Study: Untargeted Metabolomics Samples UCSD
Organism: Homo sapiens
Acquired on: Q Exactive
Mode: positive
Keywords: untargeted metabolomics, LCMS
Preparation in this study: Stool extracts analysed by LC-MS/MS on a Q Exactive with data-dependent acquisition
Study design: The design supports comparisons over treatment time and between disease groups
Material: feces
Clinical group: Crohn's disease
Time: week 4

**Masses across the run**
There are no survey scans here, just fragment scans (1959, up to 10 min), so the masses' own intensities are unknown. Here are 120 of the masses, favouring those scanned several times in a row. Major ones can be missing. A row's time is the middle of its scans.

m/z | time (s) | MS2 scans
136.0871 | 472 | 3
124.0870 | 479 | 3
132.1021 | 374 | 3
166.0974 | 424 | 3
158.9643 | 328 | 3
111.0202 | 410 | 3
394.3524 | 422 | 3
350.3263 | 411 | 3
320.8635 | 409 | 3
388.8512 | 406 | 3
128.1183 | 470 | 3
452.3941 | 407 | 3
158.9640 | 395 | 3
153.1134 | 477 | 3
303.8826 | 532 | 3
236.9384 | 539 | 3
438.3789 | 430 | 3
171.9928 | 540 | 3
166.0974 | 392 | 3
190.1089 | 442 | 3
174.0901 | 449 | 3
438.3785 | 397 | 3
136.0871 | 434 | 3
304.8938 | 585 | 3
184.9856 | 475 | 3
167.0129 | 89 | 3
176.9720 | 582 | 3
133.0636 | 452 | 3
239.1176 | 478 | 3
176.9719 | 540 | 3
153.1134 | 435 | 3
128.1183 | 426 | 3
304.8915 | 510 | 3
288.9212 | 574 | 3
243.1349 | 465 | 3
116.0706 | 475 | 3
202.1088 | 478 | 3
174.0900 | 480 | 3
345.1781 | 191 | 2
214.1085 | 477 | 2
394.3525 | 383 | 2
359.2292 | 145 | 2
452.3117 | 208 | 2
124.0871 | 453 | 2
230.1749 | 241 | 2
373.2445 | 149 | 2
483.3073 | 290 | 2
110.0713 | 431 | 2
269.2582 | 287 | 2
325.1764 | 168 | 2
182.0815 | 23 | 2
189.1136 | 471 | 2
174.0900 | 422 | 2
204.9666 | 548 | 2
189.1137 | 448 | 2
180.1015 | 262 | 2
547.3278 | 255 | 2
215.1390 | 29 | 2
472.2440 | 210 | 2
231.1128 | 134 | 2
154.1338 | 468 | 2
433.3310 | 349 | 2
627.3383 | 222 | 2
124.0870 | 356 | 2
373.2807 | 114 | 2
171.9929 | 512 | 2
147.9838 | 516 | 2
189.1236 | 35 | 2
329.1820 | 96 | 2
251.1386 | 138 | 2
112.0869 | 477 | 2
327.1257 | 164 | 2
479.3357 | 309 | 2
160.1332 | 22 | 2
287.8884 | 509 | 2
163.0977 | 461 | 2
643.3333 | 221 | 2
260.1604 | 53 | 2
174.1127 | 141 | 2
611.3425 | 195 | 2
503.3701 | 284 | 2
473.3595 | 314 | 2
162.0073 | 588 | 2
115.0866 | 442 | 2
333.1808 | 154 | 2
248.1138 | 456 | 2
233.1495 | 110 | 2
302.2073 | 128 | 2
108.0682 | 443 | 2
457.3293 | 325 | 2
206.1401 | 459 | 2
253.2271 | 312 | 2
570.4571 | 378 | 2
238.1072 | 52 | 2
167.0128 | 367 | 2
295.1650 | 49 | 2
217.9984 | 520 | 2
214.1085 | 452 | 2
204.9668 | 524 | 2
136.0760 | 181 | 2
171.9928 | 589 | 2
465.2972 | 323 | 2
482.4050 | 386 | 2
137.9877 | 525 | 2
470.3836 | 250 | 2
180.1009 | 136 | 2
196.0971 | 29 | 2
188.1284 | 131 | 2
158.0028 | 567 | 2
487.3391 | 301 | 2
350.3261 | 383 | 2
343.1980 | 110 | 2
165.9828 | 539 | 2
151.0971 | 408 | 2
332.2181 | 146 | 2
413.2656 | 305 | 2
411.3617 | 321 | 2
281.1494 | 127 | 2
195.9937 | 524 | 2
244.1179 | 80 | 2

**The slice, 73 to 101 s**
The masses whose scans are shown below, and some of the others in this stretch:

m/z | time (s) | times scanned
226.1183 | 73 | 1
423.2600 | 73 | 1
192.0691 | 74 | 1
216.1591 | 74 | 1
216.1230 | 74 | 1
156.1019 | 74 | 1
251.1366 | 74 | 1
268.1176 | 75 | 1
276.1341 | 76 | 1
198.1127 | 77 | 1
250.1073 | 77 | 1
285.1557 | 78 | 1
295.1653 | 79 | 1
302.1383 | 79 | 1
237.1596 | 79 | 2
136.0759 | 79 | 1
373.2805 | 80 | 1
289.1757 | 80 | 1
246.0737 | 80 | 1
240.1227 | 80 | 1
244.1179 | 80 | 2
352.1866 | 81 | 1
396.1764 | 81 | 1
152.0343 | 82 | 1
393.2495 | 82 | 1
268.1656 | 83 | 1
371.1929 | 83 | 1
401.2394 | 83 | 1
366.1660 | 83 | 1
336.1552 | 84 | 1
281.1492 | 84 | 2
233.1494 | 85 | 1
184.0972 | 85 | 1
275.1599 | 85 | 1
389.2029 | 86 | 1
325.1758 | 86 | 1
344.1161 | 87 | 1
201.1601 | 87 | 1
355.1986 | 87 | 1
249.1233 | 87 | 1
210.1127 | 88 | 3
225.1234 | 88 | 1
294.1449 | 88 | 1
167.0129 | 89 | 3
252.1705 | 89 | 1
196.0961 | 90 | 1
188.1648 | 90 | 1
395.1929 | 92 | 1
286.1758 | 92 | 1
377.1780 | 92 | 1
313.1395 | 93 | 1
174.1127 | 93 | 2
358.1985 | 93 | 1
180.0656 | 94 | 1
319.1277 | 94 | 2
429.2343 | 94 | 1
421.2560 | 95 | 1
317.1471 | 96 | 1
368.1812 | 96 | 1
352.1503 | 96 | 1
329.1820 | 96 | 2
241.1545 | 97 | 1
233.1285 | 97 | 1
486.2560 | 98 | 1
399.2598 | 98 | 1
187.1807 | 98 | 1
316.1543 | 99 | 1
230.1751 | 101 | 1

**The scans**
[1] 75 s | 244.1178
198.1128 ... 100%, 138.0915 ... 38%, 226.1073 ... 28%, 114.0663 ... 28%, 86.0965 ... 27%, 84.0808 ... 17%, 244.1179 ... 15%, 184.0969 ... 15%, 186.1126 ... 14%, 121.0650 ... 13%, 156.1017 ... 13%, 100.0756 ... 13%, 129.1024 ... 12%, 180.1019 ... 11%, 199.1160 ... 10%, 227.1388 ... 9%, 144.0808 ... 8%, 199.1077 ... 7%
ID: Likely formula C11H17NO5 ([M+H]+, ion C11H18NO5+). Likely class: Carboxylic acids and derivatives.
Peak assignments:
m/z 84.0808 C5H10N+
m/z 86.0965 C5H12N+
m/z 100.0756 C5H10NO+
m/z 121.0650 C8H9O+
m/z 138.0915 C8H12NO+
m/z 144.0808 C10H10N+
m/z 156.1017 C8H14NO2+ (C3H4O3 lost)
m/z 180.1019 C10H14NO2+ (CH2O2 + H2O lost)
m/z 184.0969 C9H14NO3+ (C2H4O2 lost)
m/z 186.1126 C9H16NO3+ (C2H2O2 lost)
m/z 198.1128 C10H16NO3+ (CH2O2 lost)
m/z 226.1073 C11H16NO4+ (H2O lost)
m/z 244.1179 C11H18NO5+ precursor
Candidates for C11H17NO5 [M+H]+, with the chance of each:
CC(C)C(NC(=O)CC=CCC(=O)O)C(=O)O (in silico) 11%
other 89%

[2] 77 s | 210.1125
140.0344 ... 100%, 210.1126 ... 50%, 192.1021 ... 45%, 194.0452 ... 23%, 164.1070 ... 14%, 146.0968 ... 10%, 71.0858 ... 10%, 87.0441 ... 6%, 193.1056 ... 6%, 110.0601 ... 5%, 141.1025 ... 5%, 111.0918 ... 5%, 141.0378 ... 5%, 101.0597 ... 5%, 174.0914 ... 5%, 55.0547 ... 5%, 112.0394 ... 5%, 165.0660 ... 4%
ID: Composition C11H16NO3+; not identified further.
Peak assignments:
m/z 55.0547 C4H7+
m/z 71.0858 C5H11+
m/z 87.0441 C4H7O2+
m/z 101.0597 C5H9O2+
m/z 110.0601 C6H8NO+
m/z 112.0394 C5H6NO2+ (C6H10O lost)
m/z 140.0344 C6H6NO3+ (C5H10 lost)
m/z 146.0968 C10H12N+ (CH2O2 + H2O lost)
m/z 164.1070 C10H14NO+ (CH2O2 lost)
m/z 174.0914 C11H12NO+ (2 H2O lost)
m/z 192.1021 C11H14NO2+ (H2O lost)
m/z 210.1126 C11H16NO3+ precursor

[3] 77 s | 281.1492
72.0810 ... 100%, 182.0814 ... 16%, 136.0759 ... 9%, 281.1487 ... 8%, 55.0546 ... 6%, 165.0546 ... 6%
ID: Level 2: Val-Tyr | C14H20N2O4 | [M+H]+ | C(C)(C)C(N)C(=O)NC(Cc1ccc(O)cc1)C(=O)O. Belongs to Organic acids and derivatives > Carboxylic acids and derivatives.
Peak assignments:
m/z 55.0546 C4H7+
m/z 72.0810 C4H10N+ valine immonium
m/z 136.0759 C8H10NO+ tyrosine immonium
m/z 165.0546 C9H9O3+
m/z 182.0814 C9H12NO3+ (C5H9NO lost)
m/z 281.1487 C14H21N2O4+ precursor

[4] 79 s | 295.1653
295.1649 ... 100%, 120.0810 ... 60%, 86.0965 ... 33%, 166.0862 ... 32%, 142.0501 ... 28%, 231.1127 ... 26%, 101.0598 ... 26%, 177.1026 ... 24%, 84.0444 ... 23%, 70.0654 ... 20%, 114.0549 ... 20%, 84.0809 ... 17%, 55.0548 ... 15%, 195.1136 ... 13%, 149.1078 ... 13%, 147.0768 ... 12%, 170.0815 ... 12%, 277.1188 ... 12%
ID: Likely formula C15H22N2O4 ([M+H]+, ion C15H23N2O4+).
Peak assignments:
m/z 55.0548 C4H7+
m/z 70.0654 C4H8N+
m/z 84.0444 C4H6NO+
m/z 84.0809 C5H10N+
m/z 86.0965 C5H12N+
m/z 101.0598 C5H9O2+
m/z 114.0549 C5H8NO2+
m/z 120.0810 C8H10N+
m/z 142.0501 C6H8NO3+
m/z 147.0768 C5H11N2O3+
m/z 149.1078 C9H13N2+
m/z 166.0862 C9H12NO2+
m/z 170.0815 C8H12NO3+
m/z 177.1026 C10H13N2O+
m/z 195.1136 C10H15N2O2+
m/z 231.1127 C13H15N2O2+
m/z 295.1649 C15H23N2O4+ precursor

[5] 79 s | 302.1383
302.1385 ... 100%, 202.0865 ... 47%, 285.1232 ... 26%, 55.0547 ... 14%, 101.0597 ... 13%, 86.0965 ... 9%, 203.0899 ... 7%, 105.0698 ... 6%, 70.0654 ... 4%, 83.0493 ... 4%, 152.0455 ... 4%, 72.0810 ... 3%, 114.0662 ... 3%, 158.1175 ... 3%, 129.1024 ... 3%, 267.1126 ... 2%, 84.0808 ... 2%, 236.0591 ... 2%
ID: Tentative composition C17H20NO4+.
Peak assignments:
m/z 55.0547 C4H7+
m/z 70.0654 C4H8N+
m/z 72.0810 C4H10N+
m/z 83.0493 C5H7O+
m/z 84.0808 C5H10N+
m/z 86.0965 C5H12N+
m/z 101.0597 C5H9O2+
m/z 105.0698 C8H9+
m/z 202.0865 C12H12NO2+
m/z 302.1385 C17H20NO4+ precursor

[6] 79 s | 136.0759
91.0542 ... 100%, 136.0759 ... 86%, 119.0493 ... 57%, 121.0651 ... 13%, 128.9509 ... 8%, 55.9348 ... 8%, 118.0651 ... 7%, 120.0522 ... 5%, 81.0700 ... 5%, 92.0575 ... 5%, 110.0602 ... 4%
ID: Composition C8H10NO+; not identified further.
Peak assignments:
m/z 81.0700 C6H9+ (C2HNO lost)
m/z 91.0542 C7H7+ (CH3NO lost)
m/z 110.0602 C6H8NO+ (C2H2 lost)
m/z 118.0651 C8H8N+ (H2O lost)
m/z 119.0493 C8H7O+ (NH3 lost)
m/z 136.0759 C8H10NO+ precursor

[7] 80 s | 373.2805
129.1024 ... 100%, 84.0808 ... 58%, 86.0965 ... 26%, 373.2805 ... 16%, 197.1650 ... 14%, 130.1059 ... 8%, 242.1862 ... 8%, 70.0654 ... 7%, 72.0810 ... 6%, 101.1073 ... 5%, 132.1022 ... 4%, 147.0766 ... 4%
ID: Likely formula C18H36N4O4 ([M+H]+, ion C18H37N4O4+). Likely class: Polypeptides.
Peak assignments:
m/z 70.0654 C4H8N+
m/z 72.0810 C4H10N+
m/z 84.0808 C5H10N+
m/z 86.0965 C5H12N+
m/z 101.1073 C5H13N2+
m/z 129.1024 C6H13N2O+
m/z 132.1022 C6H14NO2+
m/z 147.0766 C5H11N2O3+
m/z 197.1650 C11H21N2O+
m/z 242.1862 C12H24N3O2+
m/z 373.2805 C18H37N4O4+ precursor
Candidates for C18H36N4O4 [M+H]+, with the chance of each:
Lys-Leu-Leu, CC(C)CC(NC(=O)C(CC(C)C)NC(=O)C(N)CCCCN)C(=O)O 8%
Lys-Leu-Ile, CCC(C)C(NC(=O)C(CC(C)C)NC(=O)C(N)CCCCN)C(=O)O 4%
Lys-Ile-Leu, CCC(C)C(NC(=O)C(N)CCCCN)C(=O)NC(CC(C)C)C(=O)O 4%
Lys-Ile-Ile, CCC(C)C(NC(=O)C(NC(=O)C(N)CCCCN)C(C)CC)C(=O)O 4%
other 80%

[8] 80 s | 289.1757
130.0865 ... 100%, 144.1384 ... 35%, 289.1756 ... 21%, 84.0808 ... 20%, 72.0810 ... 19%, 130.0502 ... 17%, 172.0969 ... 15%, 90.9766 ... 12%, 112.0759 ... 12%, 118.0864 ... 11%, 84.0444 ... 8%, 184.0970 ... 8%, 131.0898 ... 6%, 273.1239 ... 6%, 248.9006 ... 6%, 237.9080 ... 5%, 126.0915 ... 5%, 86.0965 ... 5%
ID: Likely formula C13H24N2O5 ([M+H]+, ion C13H25N2O5+). Likely class: Carboxylic acids and derivatives.
Peak assignments:
m/z 72.0810 C4H10N+
m/z 84.0444 C4H6NO+
m/z 84.0808 C5H10N+
m/z 86.0965 C5H12N+
m/z 112.0759 C6H10NO+
m/z 118.0864 C5H12NO2+
m/z 126.0915 C7H12NO+
m/z 130.0502 C5H8NO3+
m/z 130.0865 C6H12NO2+
m/z 144.1384 C8H18NO+
m/z 172.0969 C8H14NO3+
m/z 184.0970 C9H14NO3+
m/z 289.1756 C13H25N2O5+ precursor

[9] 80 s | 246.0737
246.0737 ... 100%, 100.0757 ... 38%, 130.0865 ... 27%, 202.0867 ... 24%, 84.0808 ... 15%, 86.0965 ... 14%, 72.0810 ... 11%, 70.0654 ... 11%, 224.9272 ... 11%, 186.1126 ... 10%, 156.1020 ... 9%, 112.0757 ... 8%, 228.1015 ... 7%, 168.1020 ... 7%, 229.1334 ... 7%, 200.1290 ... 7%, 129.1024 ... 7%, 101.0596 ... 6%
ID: Composition C11H13NNaO4+; not identified further. Another ion of the same compound would help confirm this.

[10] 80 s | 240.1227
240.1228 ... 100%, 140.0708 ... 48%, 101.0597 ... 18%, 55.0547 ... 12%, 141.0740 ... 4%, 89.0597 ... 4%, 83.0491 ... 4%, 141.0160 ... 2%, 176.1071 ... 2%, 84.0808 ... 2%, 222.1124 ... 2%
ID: Composition C12H18NO4+; not identified further.
Peak assignments:
m/z 55.0547 C4H7+
m/z 83.0491 C5H7O+
m/z 84.0808 C5H10N+
m/z 89.0597 C4H9O2+
m/z 101.0597 C5H9O2+
m/z 140.0708 C7H10NO2+
m/z 176.1071 C11H14NO+ (CH2O2 + H2O lost)
m/z 222.1124 C12H16NO3+ (H2O lost)
m/z 240.1228 C12H18NO4+ precursor

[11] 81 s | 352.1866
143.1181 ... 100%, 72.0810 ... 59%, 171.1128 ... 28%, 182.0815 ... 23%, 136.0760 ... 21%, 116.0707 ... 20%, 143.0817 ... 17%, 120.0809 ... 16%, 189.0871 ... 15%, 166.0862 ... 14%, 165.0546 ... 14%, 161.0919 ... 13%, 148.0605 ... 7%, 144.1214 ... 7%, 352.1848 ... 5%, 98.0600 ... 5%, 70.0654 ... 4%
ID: Tentatively Ala-Val-Tyr, CC(N)C(=O)NC(C(=O)NC(Cc1ccc(O)cc1)C(=O)O)C(C)C or a related isomer (C17H25N3O5, [M+H]+).
Peak assignments:
m/z 70.0654 C4H8N+
m/z 72.0810 C4H10N+
m/z 98.0600 C5H8NO+
m/z 116.0707 C5H10NO2+
m/z 120.0809 C8H10N+
m/z 136.0760 C8H10NO+
m/z 143.0817 C6H11N2O2+
m/z 143.1181 C7H15N2O+
m/z 148.0605 C5H10NO4+
m/z 161.0919 C6H13N2O3+
m/z 165.0546 C9H9O3+
m/z 166.0862 C9H12NO2+
m/z 171.1128 C8H15N2O2+
m/z 182.0815 C9H12NO3+
m/z 189.0871 C7H13N2O4+
m/z 352.1848 C17H26N3O5+ precursor

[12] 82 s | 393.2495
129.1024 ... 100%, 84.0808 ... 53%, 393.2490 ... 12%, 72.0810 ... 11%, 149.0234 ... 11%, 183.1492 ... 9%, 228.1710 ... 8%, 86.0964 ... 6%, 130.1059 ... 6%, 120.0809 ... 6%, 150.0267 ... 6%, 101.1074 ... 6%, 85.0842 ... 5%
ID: Likely Val-Lys-Phe, CC(C)C(N)C(=O)NC(CCCCN)C(=O)NC(Cc1ccccc1)C(=O)O or a close isomer (C20H32N4O4, [M+H]+). Likely class: Polypeptides.
Peak assignments:
m/z 72.0810 C4H10N+
m/z 84.0808 C5H10N+
m/z 86.0964 C5H12N+
m/z 101.1074 C5H13N2+
m/z 120.0809 C8H10N+
m/z 129.1024 C6H13N2O+
m/z 149.0234 C8H5O3+
m/z 183.1492 C10H19N2O+
m/z 228.1710 C11H22N3O2+
m/z 393.2490 C20H33N4O4+ precursor

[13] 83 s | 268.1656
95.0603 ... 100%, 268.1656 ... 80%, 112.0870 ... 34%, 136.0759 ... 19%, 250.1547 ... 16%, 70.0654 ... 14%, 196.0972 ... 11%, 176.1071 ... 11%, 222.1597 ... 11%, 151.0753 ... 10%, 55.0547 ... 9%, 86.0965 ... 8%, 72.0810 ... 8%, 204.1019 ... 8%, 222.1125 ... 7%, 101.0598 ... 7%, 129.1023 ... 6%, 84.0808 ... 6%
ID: Likely formula C13H21N3O3 ([M+H]+, ion C13H22N3O3+).
Peak assignments:
m/z 55.0547 C4H7+
m/z 70.0654 C4H8N+
m/z 72.0810 C4H10N+
m/z 84.0808 C5H10N+
m/z 86.0965 C5H12N+
m/z 95.0603 C5H7N2+
m/z 101.0598 C5H9O2+
m/z 112.0870 C5H10N3+
m/z 129.1023 C6H13N2O+
m/z 136.0759 C8H10NO+
m/z 151.0753 C9H11O2+
m/z 176.1071 C11H14NO+ (C2H8N2O2 lost)
m/z 196.0972 C10H14NO3+ (C3H8N2 lost)
m/z 204.1019 C12H14NO2+
m/z 222.1125 C12H16NO3+ (CH6N2 lost)
m/z 222.1597 C12H20N3O+ (CH2O2 lost)
m/z 250.1547 C13H20N3O2+ (H2O lost)
m/z 268.1656 C13H22N3O3+ precursor
Candidates for C13H21N3O3 [M+H]+, with the chance of each:
O=C(O)CCCCCCC(=O)NCCc1cnc[nH]1 (in silico) 20%
2-(heptanoylamino)-3-(1H-imidazol-5-yl)propanoic acid, CCCCCCC(=O)NC(Cc1cnc[nH]1)C(=O)O (in silico) 3%
other 77%

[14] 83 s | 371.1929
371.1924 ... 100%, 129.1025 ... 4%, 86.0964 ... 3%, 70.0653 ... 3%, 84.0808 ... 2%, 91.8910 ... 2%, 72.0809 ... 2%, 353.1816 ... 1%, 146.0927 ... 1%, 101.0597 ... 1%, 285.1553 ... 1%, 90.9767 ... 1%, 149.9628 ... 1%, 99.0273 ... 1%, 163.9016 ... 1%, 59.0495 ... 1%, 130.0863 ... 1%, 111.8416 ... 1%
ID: Tentative composition C16H27N4O6+. Another ion of the same compound would help confirm this.
Peak assignments:
m/z 59.0495 C3H7O+
m/z 70.0653 C4H8N+
m/z 72.0809 C4H10N+
m/z 84.0808 C5H10N+
m/z 86.0964 C5H12N+
m/z 101.0597 C5H9O2+
m/z 129.1025 C6H13N2O+
m/z 130.0863 C6H12NO2+
m/z 146.0927 C5H12N3O2+
m/z 285.1553 C12H21N4O4+ (C4H6O2 lost)
m/z 353.1816 C16H25N4O5+ (H2O lost)
m/z 371.1924 C16H27N4O6+ precursor

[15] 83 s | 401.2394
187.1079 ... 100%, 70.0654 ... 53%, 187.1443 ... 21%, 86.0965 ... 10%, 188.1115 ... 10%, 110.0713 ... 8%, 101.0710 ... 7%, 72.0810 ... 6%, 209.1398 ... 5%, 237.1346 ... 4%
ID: Likely formula C18H32N4O6 ([M+H]+, ion C18H33N4O6+). Likely class: Polypeptides.
Peak assignments:
m/z 70.0654 C4H8N+
m/z 72.0810 C4H10N+
m/z 86.0965 C5H12N+
m/z 101.0710 C4H9N2O+
m/z 110.0713 C5H8N3+
m/z 187.1079 C8H15N2O3+
m/z 187.1443 C9H19N2O2+
m/z 209.1398 C10H17N4O+
m/z 237.1346 C11H17N4O2+
Candidates for C18H32N4O6 [M+H]+, with the chance of each:
CCC(C)C(NC(=O)C(N)C(C)O)C(=O)N1CCCC1C(=O)NC(C)C(=O)O (in silico) 8%
CC(C)CC(NC(=O)C(N)C(C)O)C(=O)N1CCCC1C(=O)NC(C)C(=O)O (in silico) 6%
other 86%

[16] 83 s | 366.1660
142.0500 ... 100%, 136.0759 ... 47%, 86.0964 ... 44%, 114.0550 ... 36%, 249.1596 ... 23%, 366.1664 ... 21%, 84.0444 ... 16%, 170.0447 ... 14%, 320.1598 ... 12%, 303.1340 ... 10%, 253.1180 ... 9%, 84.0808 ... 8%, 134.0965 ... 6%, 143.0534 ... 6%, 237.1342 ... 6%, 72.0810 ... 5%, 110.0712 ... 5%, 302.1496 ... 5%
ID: Likely formula C17H23N3O6 ([M+H]+, ion C17H24N3O6+).
Peak assignments:
m/z 72.0810 C4H10N+
m/z 84.0444 C4H6NO+
m/z 84.0808 C5H10N+
m/z 86.0964 C5H12N+
m/z 110.0712 C5H8N3+
m/z 114.0550 C5H8NO2+
m/z 134.0965 C9H12N+
m/z 136.0759 C8H10NO+
m/z 142.0500 C6H8NO3+
m/z 170.0447 C7H8NO4+
m/z 249.1596 C14H21N2O2+
m/z 253.1180 C12H17N2O4+
m/z 302.1496 C16H20N3O3+ (CH2O2 + H2O lost)
m/z 303.1340 C16H19N2O4+ (CH5NO2 lost)
m/z 320.1598 C16H22N3O4+ (CH2O2 lost)
m/z 366.1664 C17H24N3O6+ precursor

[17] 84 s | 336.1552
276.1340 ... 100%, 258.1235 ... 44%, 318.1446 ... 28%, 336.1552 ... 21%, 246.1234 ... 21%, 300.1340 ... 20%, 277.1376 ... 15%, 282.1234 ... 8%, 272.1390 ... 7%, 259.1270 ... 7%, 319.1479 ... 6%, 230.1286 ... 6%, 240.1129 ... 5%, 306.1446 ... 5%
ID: Likely formula C16H21N3O5 ([M+H]+, ion C16H22N3O5+).
Peak assignments:
m/z 230.1286 C13H16N3O+
m/z 240.1129 C14H14N3O+
m/z 246.1234 C13H16N3O2+ (C3H6O3 lost)
m/z 258.1235 C14H16N3O2+ (C2H6O3 lost)
m/z 272.1390 C15H18N3O2+ (CH2O2 + H2O lost)
m/z 276.1340 C14H18N3O3+ (C2H4O2 lost)
m/z 282.1234 C16H16N3O2+ (3 H2O lost)
m/z 300.1340 C16H18N3O3+ (2 H2O lost)
m/z 306.1446 C15H20N3O4+ (CH2O lost)
m/z 318.1446 C16H20N3O4+ (H2O lost)
m/z 336.1552 C16H22N3O5+ precursor

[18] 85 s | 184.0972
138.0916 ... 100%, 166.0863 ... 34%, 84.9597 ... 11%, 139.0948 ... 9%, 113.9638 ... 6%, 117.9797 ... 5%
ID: Composition C9H14NO3+; not identified further.
Peak assignments:
m/z 138.0916 C8H12NO+ (CH2O2 lost)
m/z 166.0863 C9H12NO2+ (H2O lost)

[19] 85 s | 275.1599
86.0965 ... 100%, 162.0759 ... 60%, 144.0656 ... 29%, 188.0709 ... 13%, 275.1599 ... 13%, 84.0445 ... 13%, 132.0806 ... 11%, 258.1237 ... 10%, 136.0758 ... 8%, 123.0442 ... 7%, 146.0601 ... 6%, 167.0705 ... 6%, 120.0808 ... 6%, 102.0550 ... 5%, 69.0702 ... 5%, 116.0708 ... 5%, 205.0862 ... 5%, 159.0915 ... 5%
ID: Likely formula C12H22N2O5 ([M+H]+, ion C12H23N2O5+). Likely class: Carboxylic acids and derivatives.
Peak assignments:
m/z 69.0702 C5H9+
m/z 84.0445 C4H6NO+
m/z 86.0965 C5H12N+
m/z 102.0550 C4H8NO2+
m/z 116.0708 C5H10NO2+
m/z 120.0808 C8H10N+
m/z 123.0442 C7H7O2+
m/z 132.0806 C9H10N+
m/z 136.0758 C8H10NO+
m/z 144.0656 C6H10NO3+
m/z 146.0601 C9H8NO+
m/z 159.0915 C10H11N2+
m/z 162.0759 C6H12NO4+
m/z 167.0705 C9H11O3+
m/z 275.1599 C12H23N2O5+ precursor

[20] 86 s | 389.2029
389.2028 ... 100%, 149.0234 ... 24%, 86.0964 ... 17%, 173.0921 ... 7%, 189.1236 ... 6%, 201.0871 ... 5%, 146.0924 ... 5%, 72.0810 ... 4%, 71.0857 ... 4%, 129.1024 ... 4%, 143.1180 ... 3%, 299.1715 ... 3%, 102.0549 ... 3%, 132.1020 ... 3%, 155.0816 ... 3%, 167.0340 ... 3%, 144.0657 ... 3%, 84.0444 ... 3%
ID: Likely formula C16H28N4O7 ([M+H]+, ion C16H29N4O7+).
Peak assignments:
m/z 71.0857 C5H11+
m/z 72.0810 C4H10N+
m/z 84.0444 C4H6NO+
m/z 86.0964 C5H12N+
m/z 102.0549 C4H8NO2+
m/z 129.1024 C6H13N2O+
m/z 132.1020 C6H14NO2+
m/z 143.1180 C7H15N2O+
m/z 144.0657 C6H10NO3+
m/z 146.0924 C5H12N3O2+
m/z 149.0234 C8H5O3+
m/z 155.0816 C7H11N2O2+
m/z 167.0340 C8H7O4+
m/z 173.0921 C7H13N2O3+
m/z 189.1236 C8H17N2O3+
m/z 201.0871 C8H13N2O4+
m/z 299.1715 C13H23N4O4+ (C3H6O3 lost)
m/z 389.2028 C16H29N4O7+ precursor

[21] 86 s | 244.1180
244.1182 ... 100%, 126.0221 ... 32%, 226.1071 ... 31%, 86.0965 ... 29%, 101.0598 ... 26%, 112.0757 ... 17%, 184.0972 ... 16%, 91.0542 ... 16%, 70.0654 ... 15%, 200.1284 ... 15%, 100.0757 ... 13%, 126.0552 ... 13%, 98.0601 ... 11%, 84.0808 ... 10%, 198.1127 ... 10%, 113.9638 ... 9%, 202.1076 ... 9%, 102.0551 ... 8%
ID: Tentative composition C11H18NO5+.
Peak assignments:
m/z 70.0654 C4H8N+
m/z 84.0808 C5H10N+
m/z 86.0965 C5H12N+
m/z 91.0542 C7H7+
m/z 98.0601 C5H8NO+
m/z 100.0757 C5H10NO+
m/z 101.0598 C5H9O2+
m/z 102.0551 C4H8NO2+
m/z 112.0757 C6H10NO+
m/z 126.0552 C6H8NO2+
m/z 184.0972 C9H14NO3+ (C2H4O2 lost)
m/z 198.1127 C10H16NO3+ (CH2O2 lost)
m/z 200.1284 C10H18NO3+ (CO2 lost)
m/z 202.1076 C9H16NO4+ (C2H2O lost)
m/z 226.1071 C11H16NO4+ (H2O lost)
m/z 244.1182 C11H18NO5+ precursor
Candidates for C11H17NO5 [M+H]+, with the chance of each:
4-(4-methoxycarbonylpiperidin-1-yl)-4-oxobutanoic acid, COC(=O)C1CCN(C(=O)CCC(=O)O)CC1 22%
CC(CCC(=O)O)C(=O)N1CCCC1C(=O)O 6%
other 72%

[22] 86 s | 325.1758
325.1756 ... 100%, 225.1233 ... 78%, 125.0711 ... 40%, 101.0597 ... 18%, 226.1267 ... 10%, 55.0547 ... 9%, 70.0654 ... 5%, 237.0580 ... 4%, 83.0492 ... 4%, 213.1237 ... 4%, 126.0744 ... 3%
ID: Small ions: 125.0711 C6H9N2O+, 101.0597 C5H9O2+, 70.0654 C4H8N+, 55.0547 C4H7+. Tentative formulas, best first: C16H25N2O5+ 0.43.

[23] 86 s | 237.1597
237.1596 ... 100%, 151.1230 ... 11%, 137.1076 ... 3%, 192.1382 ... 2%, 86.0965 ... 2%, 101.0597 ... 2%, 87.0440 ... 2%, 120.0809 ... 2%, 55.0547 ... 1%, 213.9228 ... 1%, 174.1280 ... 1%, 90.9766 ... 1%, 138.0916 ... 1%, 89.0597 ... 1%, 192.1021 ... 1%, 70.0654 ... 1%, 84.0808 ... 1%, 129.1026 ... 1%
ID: Tentative composition C13H21N2O2+.
Peak assignments:
m/z 55.0547 C4H7+
m/z 70.0654 C4H8N+
m/z 84.0808 C5H10N+
m/z 86.0965 C5H12N+
m/z 87.0440 C4H7O2+
m/z 101.0597 C5H9O2+
m/z 120.0809 C8H10N+
m/z 129.1026 C6H13N2O+
m/z 137.1076 C8H13N2+
m/z 138.0916 C8H12NO+ (C5H9NO lost)
m/z 151.1230 C9H15N2+ (C4H6O2 lost)
m/z 174.1280 C12H16N+ (CH5NO2 lost)
m/z 192.1021 C11H14NO2+ (C2H7N lost)
m/z 192.1382 C12H18NO+ (CH3NO lost)
m/z 237.1596 C13H21N2O2+ precursor

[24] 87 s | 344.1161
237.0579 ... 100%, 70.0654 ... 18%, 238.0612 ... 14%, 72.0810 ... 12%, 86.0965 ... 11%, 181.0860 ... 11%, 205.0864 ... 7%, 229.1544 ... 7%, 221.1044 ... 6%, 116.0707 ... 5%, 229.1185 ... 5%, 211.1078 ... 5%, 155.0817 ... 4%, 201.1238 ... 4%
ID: Small ions: 116.0707 C5H10NO2+, 86.0965 C5H12N+, 72.0810 C4H10N+, 70.0654 C4H8N+.

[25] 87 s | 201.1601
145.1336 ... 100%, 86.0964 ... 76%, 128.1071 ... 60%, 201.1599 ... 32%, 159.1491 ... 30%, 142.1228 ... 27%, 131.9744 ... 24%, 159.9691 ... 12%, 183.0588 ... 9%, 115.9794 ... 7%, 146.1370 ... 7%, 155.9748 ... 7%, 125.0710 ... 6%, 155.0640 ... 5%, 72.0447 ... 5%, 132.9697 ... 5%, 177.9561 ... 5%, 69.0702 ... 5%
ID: [M+H]+ of C10H20N2O2; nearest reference C(CCCNC(=O)CC)CNC(C)=O, or a close isomer.
Peak assignments:
m/z 69.0702 C5H9+
m/z 72.0447 C3H6NO+
m/z 86.0964 C5H12N+
m/z 128.1071 C7H14NO+ (C3H7NO lost)
m/z 142.1228 C8H16NO+ (C2H5NO lost)
m/z 145.1336 C7H17N2O+ (C3H4O lost)
m/z 159.1491 C8H19N2O+ (C2H2O lost)
m/z 201.1599 C10H21N2O2+ precursor

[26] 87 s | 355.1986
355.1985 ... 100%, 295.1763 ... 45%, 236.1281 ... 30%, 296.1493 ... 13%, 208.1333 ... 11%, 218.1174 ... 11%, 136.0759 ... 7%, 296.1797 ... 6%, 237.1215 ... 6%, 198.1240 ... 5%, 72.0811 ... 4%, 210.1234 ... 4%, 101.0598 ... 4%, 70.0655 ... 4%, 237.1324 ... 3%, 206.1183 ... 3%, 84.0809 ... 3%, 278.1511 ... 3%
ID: Small ions: 136.0759 C8H10NO+, 101.0598 C5H9O2+, 84.0809 C5H10N+, 72.0811 C4H10N+, 70.0655 C4H8N+. Tentative formulas, best first: C16H27N4O5+ 0.39.

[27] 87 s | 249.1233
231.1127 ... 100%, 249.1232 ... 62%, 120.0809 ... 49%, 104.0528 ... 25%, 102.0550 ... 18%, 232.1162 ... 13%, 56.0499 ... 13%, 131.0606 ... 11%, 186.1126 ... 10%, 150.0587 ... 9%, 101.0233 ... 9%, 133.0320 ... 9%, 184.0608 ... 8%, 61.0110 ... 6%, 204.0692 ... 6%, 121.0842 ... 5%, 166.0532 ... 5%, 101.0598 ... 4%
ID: Tentative composition C13H17N2O3+.
Peak assignments:
m/z 56.0499 C3H6N+
m/z 101.0233 C4H5O3+
m/z 101.0598 C5H9O2+
m/z 102.0550 C4H8NO2+
m/z 120.0809 C8H10N+
m/z 131.0606 C8H7N2+
m/z 231.1127 C13H15N2O2+ (H2O lost)
m/z 249.1232 C13H17N2O3+ precursor
Candidates for C13H16N2O3 [M+H]+, with the chance of each:
5-benzyl-3-(2-hydroxypropyl)imidazolidine-2,4-dione, CC(O)CN1C(=O)NC(Cc2ccccc2)C1=O 19%
CCN1C(=O)C2OC3(C)C=C(C)C=NC3C2C1=O 4%
other 77%

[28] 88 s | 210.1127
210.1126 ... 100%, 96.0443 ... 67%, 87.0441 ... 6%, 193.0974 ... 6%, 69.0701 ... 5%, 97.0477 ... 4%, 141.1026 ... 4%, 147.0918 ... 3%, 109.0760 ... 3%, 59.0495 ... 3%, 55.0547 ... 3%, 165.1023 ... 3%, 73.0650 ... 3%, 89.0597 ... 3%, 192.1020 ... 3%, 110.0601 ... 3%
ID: Composition C11H16NO3+; not identified further. This scan alone may not settle the call.
Peak assignments:
m/z 55.0547 C4H7+
m/z 59.0495 C3H7O+
m/z 69.0701 C5H9+
m/z 73.0650 C4H9O+
m/z 87.0441 C4H7O2+
m/z 96.0443 C5H6NO+
m/z 110.0601 C6H8NO+
m/z 192.1020 C11H14NO2+ (H2O lost)
m/z 210.1126 C11H16NO3+ precursor
Candidates for C11H15NO3 [M+H]+, with the chance of each:
CCC(C)C(C(=O)O)n1ccccc1=O (in silico) 6%
4-methyl-2-(2-oxo-1-pyridinyl)pentanoic acid, CC(C)CC(C(=O)O)n1ccccc1=O 5%
2-(3-hydroxypyridin-1-ium-1-yl)-4-methylpentanoate, CC(C)CC(C(=O)[O-])[n+]1cccc(O)c1 4%
other 85%

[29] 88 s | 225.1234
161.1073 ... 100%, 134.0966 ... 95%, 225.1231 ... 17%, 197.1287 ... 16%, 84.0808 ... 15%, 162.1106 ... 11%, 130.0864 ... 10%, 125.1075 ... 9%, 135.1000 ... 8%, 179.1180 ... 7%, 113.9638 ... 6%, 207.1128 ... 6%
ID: Composition C11H17N2O3+; not identified further. Likely class: Carboxylic acids and derivatives.
Peak assignments:
m/z 84.0808 C5H10N+
m/z 125.1075 C7H13N2+
m/z 130.0864 C6H12NO2+ (C5H5NO lost)
m/z 134.0966 C9H12N+ (C2H5NO3 lost)
m/z 161.1073 C10H13N2+ (CH2O2 + H2O lost)
m/z 179.1180 C10H15N2O+ (CH2O2 lost)
m/z 197.1287 C10H17N2O2+ (CO lost)
m/z 207.1128 C11H15N2O2+ (H2O lost)
m/z 225.1231 C11H17N2O3+ precursor

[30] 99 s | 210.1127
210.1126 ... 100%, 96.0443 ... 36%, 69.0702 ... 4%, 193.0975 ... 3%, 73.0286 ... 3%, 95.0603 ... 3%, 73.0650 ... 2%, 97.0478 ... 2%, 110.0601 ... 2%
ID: Tentative composition C11H16NO3+.
Peak assignments:
m/z 69.0702 C5H9+
m/z 73.0286 C3H5O2+
m/z 73.0650 C4H9O+
m/z 96.0443 C5H6NO+
m/z 110.0601 C6H8NO+
m/z 210.1126 C11H16NO3+ precursor
Candidates for C11H15NO3 [M+H]+, with the chance of each:
6-(4-oxo-1-pyridinyl)hexanoic acid, O=C(O)CCCCCn1ccc(=O)cc1 11%
6-pyridin-3-yloxyhexanoic acid, O=C(O)CCCCCOc1cccnc1 5%
other 84%

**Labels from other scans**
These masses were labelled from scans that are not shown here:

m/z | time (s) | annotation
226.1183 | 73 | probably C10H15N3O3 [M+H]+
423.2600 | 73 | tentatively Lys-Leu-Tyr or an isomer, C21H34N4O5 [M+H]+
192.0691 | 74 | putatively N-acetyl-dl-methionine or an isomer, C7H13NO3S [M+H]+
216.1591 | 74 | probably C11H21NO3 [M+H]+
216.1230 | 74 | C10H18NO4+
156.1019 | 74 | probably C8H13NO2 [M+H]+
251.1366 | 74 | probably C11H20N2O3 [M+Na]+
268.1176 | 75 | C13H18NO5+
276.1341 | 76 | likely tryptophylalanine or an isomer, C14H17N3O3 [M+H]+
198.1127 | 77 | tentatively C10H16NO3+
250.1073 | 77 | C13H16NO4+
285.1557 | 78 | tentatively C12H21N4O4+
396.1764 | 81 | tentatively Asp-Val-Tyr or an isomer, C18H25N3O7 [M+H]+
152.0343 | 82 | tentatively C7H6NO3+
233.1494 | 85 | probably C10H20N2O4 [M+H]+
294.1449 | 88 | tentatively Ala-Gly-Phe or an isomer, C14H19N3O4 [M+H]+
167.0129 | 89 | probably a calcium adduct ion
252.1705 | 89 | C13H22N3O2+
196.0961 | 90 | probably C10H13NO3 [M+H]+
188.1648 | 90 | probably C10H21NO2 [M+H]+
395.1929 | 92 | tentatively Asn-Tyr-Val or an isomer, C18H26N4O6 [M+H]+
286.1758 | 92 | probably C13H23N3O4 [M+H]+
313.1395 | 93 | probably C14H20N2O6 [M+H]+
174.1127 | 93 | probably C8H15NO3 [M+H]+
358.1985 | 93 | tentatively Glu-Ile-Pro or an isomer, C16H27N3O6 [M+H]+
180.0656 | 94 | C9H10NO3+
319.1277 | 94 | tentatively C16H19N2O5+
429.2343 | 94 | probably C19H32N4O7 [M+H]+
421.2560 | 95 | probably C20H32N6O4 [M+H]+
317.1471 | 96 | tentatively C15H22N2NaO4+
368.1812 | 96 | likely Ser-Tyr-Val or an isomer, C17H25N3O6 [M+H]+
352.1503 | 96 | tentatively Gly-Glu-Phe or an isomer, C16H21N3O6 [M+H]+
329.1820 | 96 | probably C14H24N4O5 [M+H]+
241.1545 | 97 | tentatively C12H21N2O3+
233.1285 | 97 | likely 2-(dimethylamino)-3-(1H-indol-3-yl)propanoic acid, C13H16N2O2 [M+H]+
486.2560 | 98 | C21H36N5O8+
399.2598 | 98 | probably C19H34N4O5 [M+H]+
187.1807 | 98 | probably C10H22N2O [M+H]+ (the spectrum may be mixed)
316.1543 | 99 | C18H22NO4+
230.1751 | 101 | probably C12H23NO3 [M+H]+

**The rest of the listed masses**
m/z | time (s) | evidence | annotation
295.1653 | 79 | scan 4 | probably C15H22N2O4 [M+H]+
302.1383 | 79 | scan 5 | tentatively C17H20NO4+
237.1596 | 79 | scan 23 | tentatively C13H21N2O2+
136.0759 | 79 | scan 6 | C8H10NO+
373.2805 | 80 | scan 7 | probably C18H36N4O4 [M+H]+
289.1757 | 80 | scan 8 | probably C13H24N2O5 [M+H]+
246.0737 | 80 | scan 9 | probably C11H13NNaO4+
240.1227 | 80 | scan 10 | C12H18NO4+
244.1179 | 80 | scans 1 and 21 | probably C11H17NO5 [M+H]+
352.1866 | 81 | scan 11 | tentatively Ala-Val-Tyr or an isomer, C17H25N3O5 [M+H]+
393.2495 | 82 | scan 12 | likely Val-Lys-Phe or an isomer, C20H32N4O4 [M+H]+
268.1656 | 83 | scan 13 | probably C13H21N3O3 [M+H]+
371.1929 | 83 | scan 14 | tentatively C16H27N4O6+
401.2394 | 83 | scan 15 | probably C18H32N4O6 [M+H]+
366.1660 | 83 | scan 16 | probably C17H23N3O6 [M+H]+
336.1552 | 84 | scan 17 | probably C16H21N3O5 [M+H]+
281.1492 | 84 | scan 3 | putatively Val-Tyr, C14H20N2O4 [M+H]+
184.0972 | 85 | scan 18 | C9H14NO3+
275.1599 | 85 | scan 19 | probably C12H22N2O5 [M+H]+
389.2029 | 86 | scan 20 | probably C16H28N4O7 [M+H]+
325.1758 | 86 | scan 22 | unassigned
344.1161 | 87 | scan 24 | unassigned
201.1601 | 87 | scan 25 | tentatively CCC(=O)NCCCCCNC(C)=O or an isomer, C10H20N2O2 [M+H]+
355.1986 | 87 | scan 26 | unassigned
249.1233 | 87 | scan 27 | tentatively C13H17N2O3+
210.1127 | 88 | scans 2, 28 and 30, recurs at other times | C11H16NO3+ (perhaps background, or a peak's tail)
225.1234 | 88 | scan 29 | C11H17N2O3+
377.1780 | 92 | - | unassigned